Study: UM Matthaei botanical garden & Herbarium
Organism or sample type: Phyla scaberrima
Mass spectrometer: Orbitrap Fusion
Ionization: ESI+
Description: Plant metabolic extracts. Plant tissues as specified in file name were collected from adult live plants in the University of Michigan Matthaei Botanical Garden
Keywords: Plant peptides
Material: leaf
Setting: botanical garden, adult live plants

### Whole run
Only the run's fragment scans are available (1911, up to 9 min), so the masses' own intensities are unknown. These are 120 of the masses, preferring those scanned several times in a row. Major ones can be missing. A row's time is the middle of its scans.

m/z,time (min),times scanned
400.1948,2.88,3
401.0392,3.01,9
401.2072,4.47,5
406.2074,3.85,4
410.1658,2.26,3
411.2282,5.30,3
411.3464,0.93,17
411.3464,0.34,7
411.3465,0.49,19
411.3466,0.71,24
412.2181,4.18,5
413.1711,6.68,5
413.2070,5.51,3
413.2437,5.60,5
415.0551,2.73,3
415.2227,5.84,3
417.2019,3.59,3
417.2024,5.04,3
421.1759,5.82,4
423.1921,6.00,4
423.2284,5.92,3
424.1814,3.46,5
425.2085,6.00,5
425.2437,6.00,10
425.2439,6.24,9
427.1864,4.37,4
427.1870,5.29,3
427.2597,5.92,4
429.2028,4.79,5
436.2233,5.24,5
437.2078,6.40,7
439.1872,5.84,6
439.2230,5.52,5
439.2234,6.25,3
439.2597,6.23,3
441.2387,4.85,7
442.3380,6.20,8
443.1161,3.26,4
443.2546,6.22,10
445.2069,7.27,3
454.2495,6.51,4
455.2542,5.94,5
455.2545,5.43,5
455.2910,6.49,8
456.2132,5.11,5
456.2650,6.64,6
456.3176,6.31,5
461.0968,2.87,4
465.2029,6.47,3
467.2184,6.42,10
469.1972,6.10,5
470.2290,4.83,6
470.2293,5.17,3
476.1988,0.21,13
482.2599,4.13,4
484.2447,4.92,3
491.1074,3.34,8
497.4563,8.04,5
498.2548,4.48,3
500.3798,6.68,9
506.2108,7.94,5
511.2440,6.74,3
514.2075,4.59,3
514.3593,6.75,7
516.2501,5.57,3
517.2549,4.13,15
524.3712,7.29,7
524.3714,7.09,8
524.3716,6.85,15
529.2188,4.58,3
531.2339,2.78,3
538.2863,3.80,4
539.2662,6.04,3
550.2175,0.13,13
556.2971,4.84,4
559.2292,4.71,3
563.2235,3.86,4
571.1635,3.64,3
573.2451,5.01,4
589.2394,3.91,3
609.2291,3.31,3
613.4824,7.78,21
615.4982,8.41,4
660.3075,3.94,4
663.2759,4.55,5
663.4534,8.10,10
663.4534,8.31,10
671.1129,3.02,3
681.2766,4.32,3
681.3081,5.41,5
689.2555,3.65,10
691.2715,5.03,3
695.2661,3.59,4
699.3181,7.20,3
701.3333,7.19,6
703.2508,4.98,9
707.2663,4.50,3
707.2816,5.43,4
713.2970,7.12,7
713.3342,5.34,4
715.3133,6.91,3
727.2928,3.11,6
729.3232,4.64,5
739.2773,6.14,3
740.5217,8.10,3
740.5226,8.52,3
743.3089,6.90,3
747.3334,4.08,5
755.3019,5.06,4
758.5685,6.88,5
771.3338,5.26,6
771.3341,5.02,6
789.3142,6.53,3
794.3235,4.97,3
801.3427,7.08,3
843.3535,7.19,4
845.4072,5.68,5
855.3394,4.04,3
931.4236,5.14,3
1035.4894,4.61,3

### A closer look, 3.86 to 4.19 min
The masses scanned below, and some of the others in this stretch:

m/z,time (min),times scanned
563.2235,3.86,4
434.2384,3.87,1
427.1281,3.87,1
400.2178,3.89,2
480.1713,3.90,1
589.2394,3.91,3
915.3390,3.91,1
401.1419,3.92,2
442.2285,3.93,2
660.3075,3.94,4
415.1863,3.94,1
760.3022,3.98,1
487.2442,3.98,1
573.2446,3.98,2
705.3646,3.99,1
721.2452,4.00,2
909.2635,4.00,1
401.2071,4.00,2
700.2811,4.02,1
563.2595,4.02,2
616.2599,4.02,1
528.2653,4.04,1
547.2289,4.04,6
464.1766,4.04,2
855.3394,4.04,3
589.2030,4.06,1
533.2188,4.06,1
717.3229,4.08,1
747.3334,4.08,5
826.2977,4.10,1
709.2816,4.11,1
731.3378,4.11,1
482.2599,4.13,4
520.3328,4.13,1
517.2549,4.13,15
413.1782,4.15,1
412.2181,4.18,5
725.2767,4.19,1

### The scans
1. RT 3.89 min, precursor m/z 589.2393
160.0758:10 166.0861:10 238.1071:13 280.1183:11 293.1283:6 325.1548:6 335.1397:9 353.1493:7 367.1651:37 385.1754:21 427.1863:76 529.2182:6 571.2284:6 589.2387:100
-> Likely formula C29H36N2O11 ([M+H]+, ion C29H37N2O11+).
Fragment ions: m/z 160.0758 C10H10NO+; m/z 166.0861 C9H12NO2+; m/z 238.1071 C12H16NO4+; m/z 280.1183 C14H18NO5+; m/z 293.1283 C18H17N2O2+; m/z 325.1548 C19H21N2O3+; m/z 335.1397 C20H19N2O3+; m/z 353.1493 C20H21N2O4+; m/z 367.1651 C21H23N2O4+; m/z 385.1754 C21H25N2O5+; m/z 427.1863 C23H27N2O6+; m/z 529.2182 C27H33N2O9+ loss of C2H4O2; m/z 571.2284 C29H35N2O10+ loss of H2O; m/z 589.2387 C29H37N2O11+ precursor

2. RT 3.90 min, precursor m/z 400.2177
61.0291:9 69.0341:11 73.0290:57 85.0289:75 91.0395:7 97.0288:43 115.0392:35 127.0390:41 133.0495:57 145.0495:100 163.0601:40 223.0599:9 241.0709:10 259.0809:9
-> Likely formula C16H30O10 ([M+NH4]+, ion C16H34NO10+). Class: Fatty Acyls.
Fragment ions: m/z 61.0291 C2H5O2+; m/z 69.0341 C4H5O+; m/z 73.0290 C3H5O2+; m/z 85.0289 C4H5O2+; m/z 91.0395 C3H7O3+; m/z 97.0288 C5H5O2+; m/z 115.0392 C5H7O3+; m/z 127.0390 C6H7O3+; m/z 133.0495 C5H9O4+; m/z 145.0495 C6H9O4+; m/z 163.0601 C6H11O5+
Structure candidates for C16H30O10 [M+NH4]+, most likely first: CC(C)CCOC1OC(COC2OCC(O)C(O)C2O)C(O)C(O)C1O: 10%; CCCCCOC1OC(COC2OCC(O)C(O)C2O)C(O)C(O)C1O (in silico): 8%; not listed: 82%

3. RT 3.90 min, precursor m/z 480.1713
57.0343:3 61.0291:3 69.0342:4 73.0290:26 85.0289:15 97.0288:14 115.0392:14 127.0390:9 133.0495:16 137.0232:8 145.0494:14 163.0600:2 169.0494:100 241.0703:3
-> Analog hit: Gaultherin | COC(=O)c1ccccc1OC1OC(COC2OCC(O)C(O)C2O)C(O)C(O)C1O | [M+NH4]+ | delta +15.9949 | +O. 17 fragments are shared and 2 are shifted. Formula C19H26O13, [M+NH4]+. Probably an extra oxygen (hydroxylated or oxidized form); the site is not known. The formula is firmer than the structure.
Fragment ions: m/z 57.0343 C3H5O+; m/z 61.0291 C2H5O2+; m/z 69.0342 C4H5O+; m/z 73.0290 C3H5O2+; m/z 85.0289 C4H5O2+; m/z 97.0288 C5H5O2+; m/z 115.0392 C5H7O3+; m/z 127.0390 C6H7O3+; m/z 133.0495 C5H9O4+; m/z 137.0232 C7H5O3+; m/z 145.0494 C6H9O4+; m/z 163.0600 C6H11O5+; m/z 169.0494 C8H9O4+; m/z 241.0703 C11H13O6+

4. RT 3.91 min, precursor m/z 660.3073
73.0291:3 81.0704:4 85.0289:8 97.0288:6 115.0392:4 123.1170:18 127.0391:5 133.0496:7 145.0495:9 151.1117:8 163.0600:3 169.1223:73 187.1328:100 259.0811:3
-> Likely formula C27H46O17 ([M+NH4]+, ion C27H50NO17+).
Fragment ions: m/z 81.0704 C6H9+; m/z 85.0289 C4H5O2+; m/z 97.0288 C5H5O2+; m/z 123.1170 C9H15+; m/z 127.0391 C6H7O3+; m/z 133.0496 C5H9O4+; m/z 145.0495 C6H9O4+; m/z 151.1117 C10H15O+; m/z 169.1223 C10H17O2+; m/z 187.1328 C10H19O3+

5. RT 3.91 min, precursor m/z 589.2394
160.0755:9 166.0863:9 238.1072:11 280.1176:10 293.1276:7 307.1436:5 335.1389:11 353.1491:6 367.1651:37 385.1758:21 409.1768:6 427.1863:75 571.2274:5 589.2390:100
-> Likely formula C29H36N2O11 ([M+H]+, ion C29H37N2O11+).
Fragment ions: m/z 160.0755 C10H10NO+; m/z 166.0863 C9H12NO2+; m/z 238.1072 C12H16NO4+; m/z 280.1176 C14H18NO5+; m/z 307.1436 C19H19N2O2+; m/z 335.1389 C20H19N2O3+; m/z 353.1491 C20H21N2O4+; m/z 367.1651 C21H23N2O4+; m/z 385.1758 C21H25N2O5+; m/z 409.1768 C23H25N2O5+; m/z 427.1863 C23H27N2O6+; m/z 571.2274 C29H35N2O10+ loss of H2O; m/z 589.2390 C29H37N2O11+ precursor

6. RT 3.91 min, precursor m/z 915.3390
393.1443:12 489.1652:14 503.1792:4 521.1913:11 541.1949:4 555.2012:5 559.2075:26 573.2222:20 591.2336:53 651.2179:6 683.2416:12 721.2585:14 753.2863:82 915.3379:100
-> Mass differences fit C6H10O5 to 753.2863, C12H20O10 to 591.2336. Formula: undetermined. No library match.

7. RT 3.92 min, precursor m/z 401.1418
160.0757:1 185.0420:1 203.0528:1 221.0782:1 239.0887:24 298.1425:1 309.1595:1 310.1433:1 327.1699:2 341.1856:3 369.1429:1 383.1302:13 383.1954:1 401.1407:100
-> Likely formula C16H26O10 ([M+Na]+, ion C16H26NaO10+).
Fragment ions: m/z 185.0420 C6H10NaO5+; m/z 221.0782 C10H14NaO4+; m/z 239.0887 C10H16NaO5+; m/z 401.1407 C16H26NaO10+ precursor

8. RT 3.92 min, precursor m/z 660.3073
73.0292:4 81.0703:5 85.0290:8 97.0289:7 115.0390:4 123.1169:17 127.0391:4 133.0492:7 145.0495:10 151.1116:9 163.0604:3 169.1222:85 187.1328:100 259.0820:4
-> Likely formula C27H46O17 ([M+NH4]+, ion C27H50NO17+).
Fragment ions: m/z 81.0703 C6H9+; m/z 85.0290 C4H5O2+; m/z 97.0289 C5H5O2+; m/z 115.0390 C5H7O3+; m/z 123.1169 C9H15+; m/z 127.0391 C6H7O3+; m/z 133.0492 C5H9O4+; m/z 145.0495 C6H9O4+; m/z 151.1116 C10H15O+; m/z 169.1222 C10H17O2+; m/z 187.1328 C10H19O3+

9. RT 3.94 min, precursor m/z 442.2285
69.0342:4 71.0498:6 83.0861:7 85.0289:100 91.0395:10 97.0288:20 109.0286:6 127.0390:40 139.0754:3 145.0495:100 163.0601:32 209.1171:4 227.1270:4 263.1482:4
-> Likely formula C18H32O11 ([M+NH4]+, ion C18H36NO11+). Class: Fatty Acyls.
Fragment ions: m/z 69.0342 C4H5O+; m/z 71.0498 C4H7O+; m/z 83.0861 C6H11+; m/z 85.0289 C4H5O2+; m/z 91.0395 C3H7O3+; m/z 97.0288 C5H5O2+; m/z 109.0286 C6H5O2+; m/z 127.0390 C6H7O3+; m/z 145.0495 C6H9O4+; m/z 163.0601 C6H11O5+; m/z 227.1270 C12H19O4+

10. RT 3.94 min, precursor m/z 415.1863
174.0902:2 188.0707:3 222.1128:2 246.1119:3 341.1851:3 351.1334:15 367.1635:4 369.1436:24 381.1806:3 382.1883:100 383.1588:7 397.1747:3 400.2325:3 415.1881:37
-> Likely formula C22H26N2O6 ([M+H]+, ion C22H27N2O6+).

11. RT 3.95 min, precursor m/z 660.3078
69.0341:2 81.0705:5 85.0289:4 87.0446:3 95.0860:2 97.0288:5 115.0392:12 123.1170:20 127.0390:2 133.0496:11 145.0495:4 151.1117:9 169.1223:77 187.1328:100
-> Likely formula C27H46O17 ([M+NH4]+, ion C27H50NO17+).
Fragment ions: m/z 81.0705 C6H9+; m/z 97.0288 C5H5O2+; m/z 115.0392 C5H7O3+; m/z 123.1170 C9H15+; m/z 133.0496 C5H9O4+; m/z 145.0495 C6H9O4+; m/z 151.1117 C10H15O+; m/z 169.1223 C10H17O2+; m/z 187.1328 C10H19O3+

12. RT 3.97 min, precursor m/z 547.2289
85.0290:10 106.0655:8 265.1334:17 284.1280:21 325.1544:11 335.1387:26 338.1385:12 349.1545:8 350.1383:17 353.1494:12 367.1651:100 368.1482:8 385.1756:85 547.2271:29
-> Likely formula C27H34N2O10 ([M+H]+, ion C27H35N2O10+).
Fragment ions: m/z 85.0290 C4H5O2+; m/z 106.0655 C7H8N+; m/z 265.1334 C17H17N2O+; m/z 284.1280 C17H18NO3+; m/z 325.1544 C19H21N2O3+; m/z 335.1387 C20H19N2O3+; m/z 338.1385 C20H20NO4+; m/z 349.1545 C21H21N2O3+; m/z 350.1383 C21H20NO4+; m/z 353.1494 C20H21N2O4+; m/z 367.1651 C21H23N2O4+; m/z 385.1756 C21H25N2O5+; m/z 547.2271 C27H35N2O10+ precursor

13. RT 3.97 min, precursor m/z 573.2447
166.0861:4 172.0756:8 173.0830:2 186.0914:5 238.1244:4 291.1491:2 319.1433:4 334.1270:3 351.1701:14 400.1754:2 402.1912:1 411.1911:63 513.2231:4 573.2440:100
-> Likely formula C29H36N2O10 ([M+H]+, ion C29H37N2O10+).
Fragment ions: m/z 166.0861 C9H12NO2+; m/z 172.0756 C11H10NO+; m/z 186.0914 C12H12NO+; m/z 319.1433 C20H19N2O2+; m/z 351.1701 C21H23N2O3+; m/z 411.1911 C23H27N2O5+; m/z 513.2231 C27H33N2O8+ loss of C2H4O2; m/z 573.2440 C29H37N2O10+ precursor

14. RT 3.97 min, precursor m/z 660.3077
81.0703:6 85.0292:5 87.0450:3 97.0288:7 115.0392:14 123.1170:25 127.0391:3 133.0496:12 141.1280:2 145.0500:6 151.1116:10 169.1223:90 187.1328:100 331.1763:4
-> Likely formula C27H46O17 ([M+NH4]+, ion C27H50NO17+).
Fragment ions: m/z 81.0703 C6H9+; m/z 85.0292 C4H5O2+; m/z 97.0288 C5H5O2+; m/z 115.0392 C5H7O3+; m/z 123.1170 C9H15+; m/z 133.0496 C5H9O4+; m/z 145.0500 C6H9O4+; m/z 151.1116 C10H15O+; m/z 169.1223 C10H17O2+; m/z 187.1328 C10H19O3+; m/z 331.1763 C16H27O7+

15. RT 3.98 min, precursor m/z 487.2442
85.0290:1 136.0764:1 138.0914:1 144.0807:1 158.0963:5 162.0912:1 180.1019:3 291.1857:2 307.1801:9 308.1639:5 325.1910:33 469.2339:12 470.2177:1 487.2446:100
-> Likely formula C26H34N2O7 ([M+H]+, ion C26H35N2O7+).
Fragment ions: m/z 85.0290 C4H5O2+; m/z 136.0764 C8H10NO+; m/z 158.0963 C11H12N+; m/z 180.1019 C10H14NO2+; m/z 291.1857 C20H23N2+; m/z 307.1801 C20H23N2O+; m/z 308.1639 C20H22NO2+; m/z 325.1910 C20H25N2O2+; m/z 469.2339 C26H33N2O6+ loss of H2O; m/z 487.2446 C26H35N2O7+ precursor

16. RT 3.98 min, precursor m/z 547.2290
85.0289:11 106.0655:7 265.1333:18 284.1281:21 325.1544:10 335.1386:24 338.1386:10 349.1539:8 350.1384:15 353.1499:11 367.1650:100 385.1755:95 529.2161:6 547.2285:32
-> Likely formula C27H34N2O10 ([M+H]+, ion C27H35N2O10+).
Fragment ions: m/z 85.0289 C4H5O2+; m/z 106.0655 C7H8N+; m/z 265.1333 C17H17N2O+; m/z 284.1281 C17H18NO3+; m/z 325.1544 C19H21N2O3+; m/z 335.1386 C20H19N2O3+; m/z 338.1386 C20H20NO4+; m/z 349.1539 C21H21N2O3+; m/z 350.1384 C21H20NO4+; m/z 353.1499 C20H21N2O4+; m/z 367.1650 C21H23N2O4+; m/z 385.1755 C21H25N2O5+; m/z 547.2285 C27H35N2O10+ precursor

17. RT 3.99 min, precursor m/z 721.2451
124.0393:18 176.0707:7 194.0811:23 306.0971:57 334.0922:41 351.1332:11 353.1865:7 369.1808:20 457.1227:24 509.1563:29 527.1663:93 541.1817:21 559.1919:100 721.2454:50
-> Tentative composition C33H41N2O16+. Another ion of the same compound would help confirm this.
Fragment ions: m/z 124.0393 C6H6NO2+; m/z 176.0707 C10H10NO2+; m/z 194.0811 C10H12NO3+; m/z 306.0971 C15H16NO6+; m/z 334.0922 C16H16NO7+; m/z 351.1332 C20H19N2O4+; m/z 353.1865 C21H25N2O3+; m/z 369.1808 C21H25N2O4+; m/z 457.1227 C19H23NO12+•; m/z 509.1563 C26H25N2O9+; m/z 527.1663 C26H27N2O10+; m/z 541.1817 C27H29N2O10+; m/z 559.1919 C27H31N2O11+; m/z 721.2454 C33H41N2O16+ precursor

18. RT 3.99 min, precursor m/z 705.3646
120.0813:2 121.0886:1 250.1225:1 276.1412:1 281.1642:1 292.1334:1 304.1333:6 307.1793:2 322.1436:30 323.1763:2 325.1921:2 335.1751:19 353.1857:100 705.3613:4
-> The ion at 353.1857 would be the monomer if this is a proton-bound dimer. Tentative formulas, best first: C42H49N4O6+, score 0.09. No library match.

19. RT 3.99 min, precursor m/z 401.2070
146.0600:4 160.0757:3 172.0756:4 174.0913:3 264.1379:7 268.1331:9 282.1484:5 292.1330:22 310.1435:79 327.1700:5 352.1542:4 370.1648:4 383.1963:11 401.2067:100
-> The ion is C22H29N2O5+.
Fragment ions: m/z 146.0600 C9H8NO+; m/z 160.0757 C10H10NO+; m/z 172.0756 C11H10NO+; m/z 174.0913 C11H12NO+; m/z 264.1379 C18H18NO+; m/z 268.1331 C17H18NO2+; m/z 282.1484 C18H20NO2+; m/z 292.1330 C19H18NO2+; m/z 310.1435 C19H20NO3+ loss of C3H9NO2; m/z 327.1700 C19H23N2O3+ loss of C3H6O2; m/z 352.1542 C21H22NO4+; m/z 370.1648 C21H24NO5+ loss of CH5N; m/z 383.1963 C22H27N2O4+ loss of H2O; m/z 401.2067 C22H29N2O5+ precursor

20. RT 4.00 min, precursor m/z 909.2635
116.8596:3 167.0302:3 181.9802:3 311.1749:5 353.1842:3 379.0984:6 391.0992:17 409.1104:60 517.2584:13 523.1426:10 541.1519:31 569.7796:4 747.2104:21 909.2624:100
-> Likely formula C39H50O23 ([M+Na]+, ion C39H50NaO23+). Class: Organooxygen compounds.
Fragment ions: m/z 391.0992 C17H20NaO9+; m/z 409.1104 C17H22NaO10+; m/z 517.2584 C32H37O6+; m/z 523.1426 C22H28NaO13+; m/z 541.1519 C22H30NaO14+; m/z 747.2104 C33H40NaO18+; m/z 909.2624 C39H50NaO23+ precursor
Structure candidates for C39H50O23 [M+Na]+, most likely first: COc1cc(C=CC(=O)OCC2OC(OC3(CO)OC(CO)C(O)C3OC(=O)C=Cc3cc(OC)c(O)c(OC)c3)C(O)C(O)C2O)ccc1OC1OC(CO)C(O)C(O)C1O (in silico): 8%; COc1cc(C=CC(=O)OCC2OC(OC3(CO)OC(CO)C(O)C3OC(=O)C=Cc3cc(OC)c(O)c(OC)c3)C(O)C(OC3OC(CO)C(O)C(O)C3O)C2O)ccc1O: 5%; not listed: 87%

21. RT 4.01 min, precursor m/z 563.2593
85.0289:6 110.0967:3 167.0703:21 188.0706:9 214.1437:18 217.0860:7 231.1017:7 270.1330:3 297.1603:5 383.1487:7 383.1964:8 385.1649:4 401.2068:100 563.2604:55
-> Likely formula C28H38N2O10 ([M+H]+, ion C28H39N2O10+). Class: Corynanthean-type alkaloids.
Fragment ions: m/z 85.0289 C4H5O2+; m/z 167.0703 C9H11O3+; m/z 188.0706 C11H10NO2+; m/z 214.1437 C11H20NO3+; m/z 217.0860 C13H13O3+; m/z 231.1017 C14H15O3+; m/z 297.1603 C18H21N2O2+; m/z 383.1487 C22H23O6+; m/z 383.1964 C22H27N2O4+; m/z 385.1649 C22H25O6+; m/z 401.2068 C22H29N2O5+; m/z 563.2604 C28H39N2O10+ precursor

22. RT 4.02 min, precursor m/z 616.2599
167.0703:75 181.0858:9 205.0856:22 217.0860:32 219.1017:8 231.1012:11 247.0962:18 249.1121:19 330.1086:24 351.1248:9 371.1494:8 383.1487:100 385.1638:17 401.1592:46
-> Likely formula C28H38O14 ([M+NH4]+, ion C28H42NO14+).

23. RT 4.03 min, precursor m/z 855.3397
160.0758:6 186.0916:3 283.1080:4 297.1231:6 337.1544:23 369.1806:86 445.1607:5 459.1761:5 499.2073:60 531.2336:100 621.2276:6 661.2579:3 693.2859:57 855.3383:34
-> Mass differences fit C6H10O5 to 693.2859, C12H20O10 to 531.2336. Formula: undetermined. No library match.

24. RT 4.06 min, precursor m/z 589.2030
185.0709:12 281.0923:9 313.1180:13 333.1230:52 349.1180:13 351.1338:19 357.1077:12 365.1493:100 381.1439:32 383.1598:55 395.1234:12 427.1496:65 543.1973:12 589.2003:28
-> Likely formula C28H32N2O12 ([M+H]+, ion C28H33N2O12+).
Fragment ions: m/z 185.0709 C11H9N2O+; m/z 281.0923 C16H13N2O3+; m/z 313.1180 C17H17N2O4+; m/z 333.1230 C20H17N2O3+; m/z 349.1180 C20H17N2O4+; m/z 351.1338 C20H19N2O4+; m/z 357.1077 C18H17N2O6+; m/z 365.1493 C21H21N2O4+; m/z 381.1439 C21H21N2O5+; m/z 383.1598 C21H23N2O5+; m/z 395.1234 C21H19N2O6+; m/z 427.1496 C22H23N2O7+; m/z 543.1973 C27H31N2O10+ loss of CH2O2; m/z 589.2003 C28H33N2O12+ precursor

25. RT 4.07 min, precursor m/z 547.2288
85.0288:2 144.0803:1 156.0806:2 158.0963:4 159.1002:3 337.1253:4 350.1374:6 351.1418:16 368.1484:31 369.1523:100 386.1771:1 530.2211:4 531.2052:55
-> The ion is C27H35N2O10+. A better scan would help confirm this.

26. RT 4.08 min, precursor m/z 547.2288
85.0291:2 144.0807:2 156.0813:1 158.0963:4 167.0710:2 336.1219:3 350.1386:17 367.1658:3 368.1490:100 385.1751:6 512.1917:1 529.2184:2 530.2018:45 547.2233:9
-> The ion is C27H35N2O10+.
Fragment ions: m/z 158.0963 C11H12N+; m/z 350.1386 C21H20NO4+; m/z 368.1490 C21H22NO5+; m/z 385.1751 C21H25N2O5+; m/z 530.2018 C27H32NO10+ loss of NH3; m/z 547.2233 C27H35N2O10+ precursor

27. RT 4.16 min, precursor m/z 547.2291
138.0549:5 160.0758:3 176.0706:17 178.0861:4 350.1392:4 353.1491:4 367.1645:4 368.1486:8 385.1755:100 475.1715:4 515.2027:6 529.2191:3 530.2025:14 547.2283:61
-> Likely formula C27H34N2O10 ([M+H]+, ion C27H35N2O10+).
Fragment ions: m/z 138.0549 C7H8NO2+; m/z 176.0706 C10H10NO2+; m/z 353.1491 C20H21N2O4+; m/z 367.1645 C21H23N2O4+; m/z 368.1486 C21H22NO5+; m/z 385.1755 C21H25N2O5+; m/z 515.2027 C26H31N2O9+ loss of CH4O; m/z 530.2025 C27H32NO10+ loss of NH3; m/z 547.2283 C27H35N2O10+ precursor
Structure candidates for C27H34N2O10 [M+H]+, most likely first: C=CC1C(OC2OC(CO)C(O)C(O)C2O)OC=C(C(=O)OC)C1CC1NCCc2c1[nH]c1ccc(O)cc21: 14%; not listed: 86%

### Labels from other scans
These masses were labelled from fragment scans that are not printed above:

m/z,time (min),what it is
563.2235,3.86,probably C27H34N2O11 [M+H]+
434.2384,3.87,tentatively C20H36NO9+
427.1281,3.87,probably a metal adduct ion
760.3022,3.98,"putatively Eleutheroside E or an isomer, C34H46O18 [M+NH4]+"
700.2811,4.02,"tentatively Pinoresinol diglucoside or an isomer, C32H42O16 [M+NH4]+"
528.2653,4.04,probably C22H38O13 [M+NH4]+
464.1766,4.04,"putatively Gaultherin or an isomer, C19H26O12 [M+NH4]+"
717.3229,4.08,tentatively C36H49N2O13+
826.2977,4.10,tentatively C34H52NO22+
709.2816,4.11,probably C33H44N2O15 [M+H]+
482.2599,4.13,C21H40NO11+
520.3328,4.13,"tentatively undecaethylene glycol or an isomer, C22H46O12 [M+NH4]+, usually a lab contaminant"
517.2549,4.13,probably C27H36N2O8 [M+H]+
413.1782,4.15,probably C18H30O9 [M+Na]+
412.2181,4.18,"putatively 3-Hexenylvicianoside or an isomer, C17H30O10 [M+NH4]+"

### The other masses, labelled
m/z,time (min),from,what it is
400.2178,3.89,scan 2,probably C16H30O10 [M+NH4]+
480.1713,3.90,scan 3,probably C19H26O13 [M+NH4]+
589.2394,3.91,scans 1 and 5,probably C29H36N2O11 [M+H]+
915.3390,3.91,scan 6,unknown
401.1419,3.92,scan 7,probably C16H26O10 [M+Na]+
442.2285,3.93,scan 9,probably C18H32O11 [M+NH4]+
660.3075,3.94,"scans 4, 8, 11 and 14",probably C27H46O17 [M+NH4]+
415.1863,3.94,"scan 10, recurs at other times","probably C22H26N2O6 [M+H]+ (perhaps background, or a peak's tail)"
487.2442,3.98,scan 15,probably C26H34N2O7 [M+H]+
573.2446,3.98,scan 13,probably C29H36N2O10 [M+H]+
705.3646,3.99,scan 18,unknown
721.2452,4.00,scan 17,tentatively C33H41N2O16+
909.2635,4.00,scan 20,probably C39H50O23 [M+Na]+
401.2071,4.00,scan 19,C22H29N2O5+
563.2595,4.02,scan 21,probably C28H38N2O10 [M+H]+
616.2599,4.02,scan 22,probably C28H38O14 [M+NH4]+
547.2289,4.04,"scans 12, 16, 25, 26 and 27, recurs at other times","probably C27H34N2O10 [M+H]+ (perhaps background, or a peak's tail)"
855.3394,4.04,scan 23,unknown
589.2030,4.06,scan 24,probably C28H32N2O12 [M+H]+
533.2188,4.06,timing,probably [M+Na]+ of the molecule that gives 528.2653 (C22H38O13)
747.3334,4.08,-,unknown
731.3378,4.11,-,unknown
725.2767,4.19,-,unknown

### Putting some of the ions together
- At 4.04 min, 2 masses probably come from one molecule, C22H38O13: 528.2653 [M+NH4]+ and 533.2188 [M+Na]+.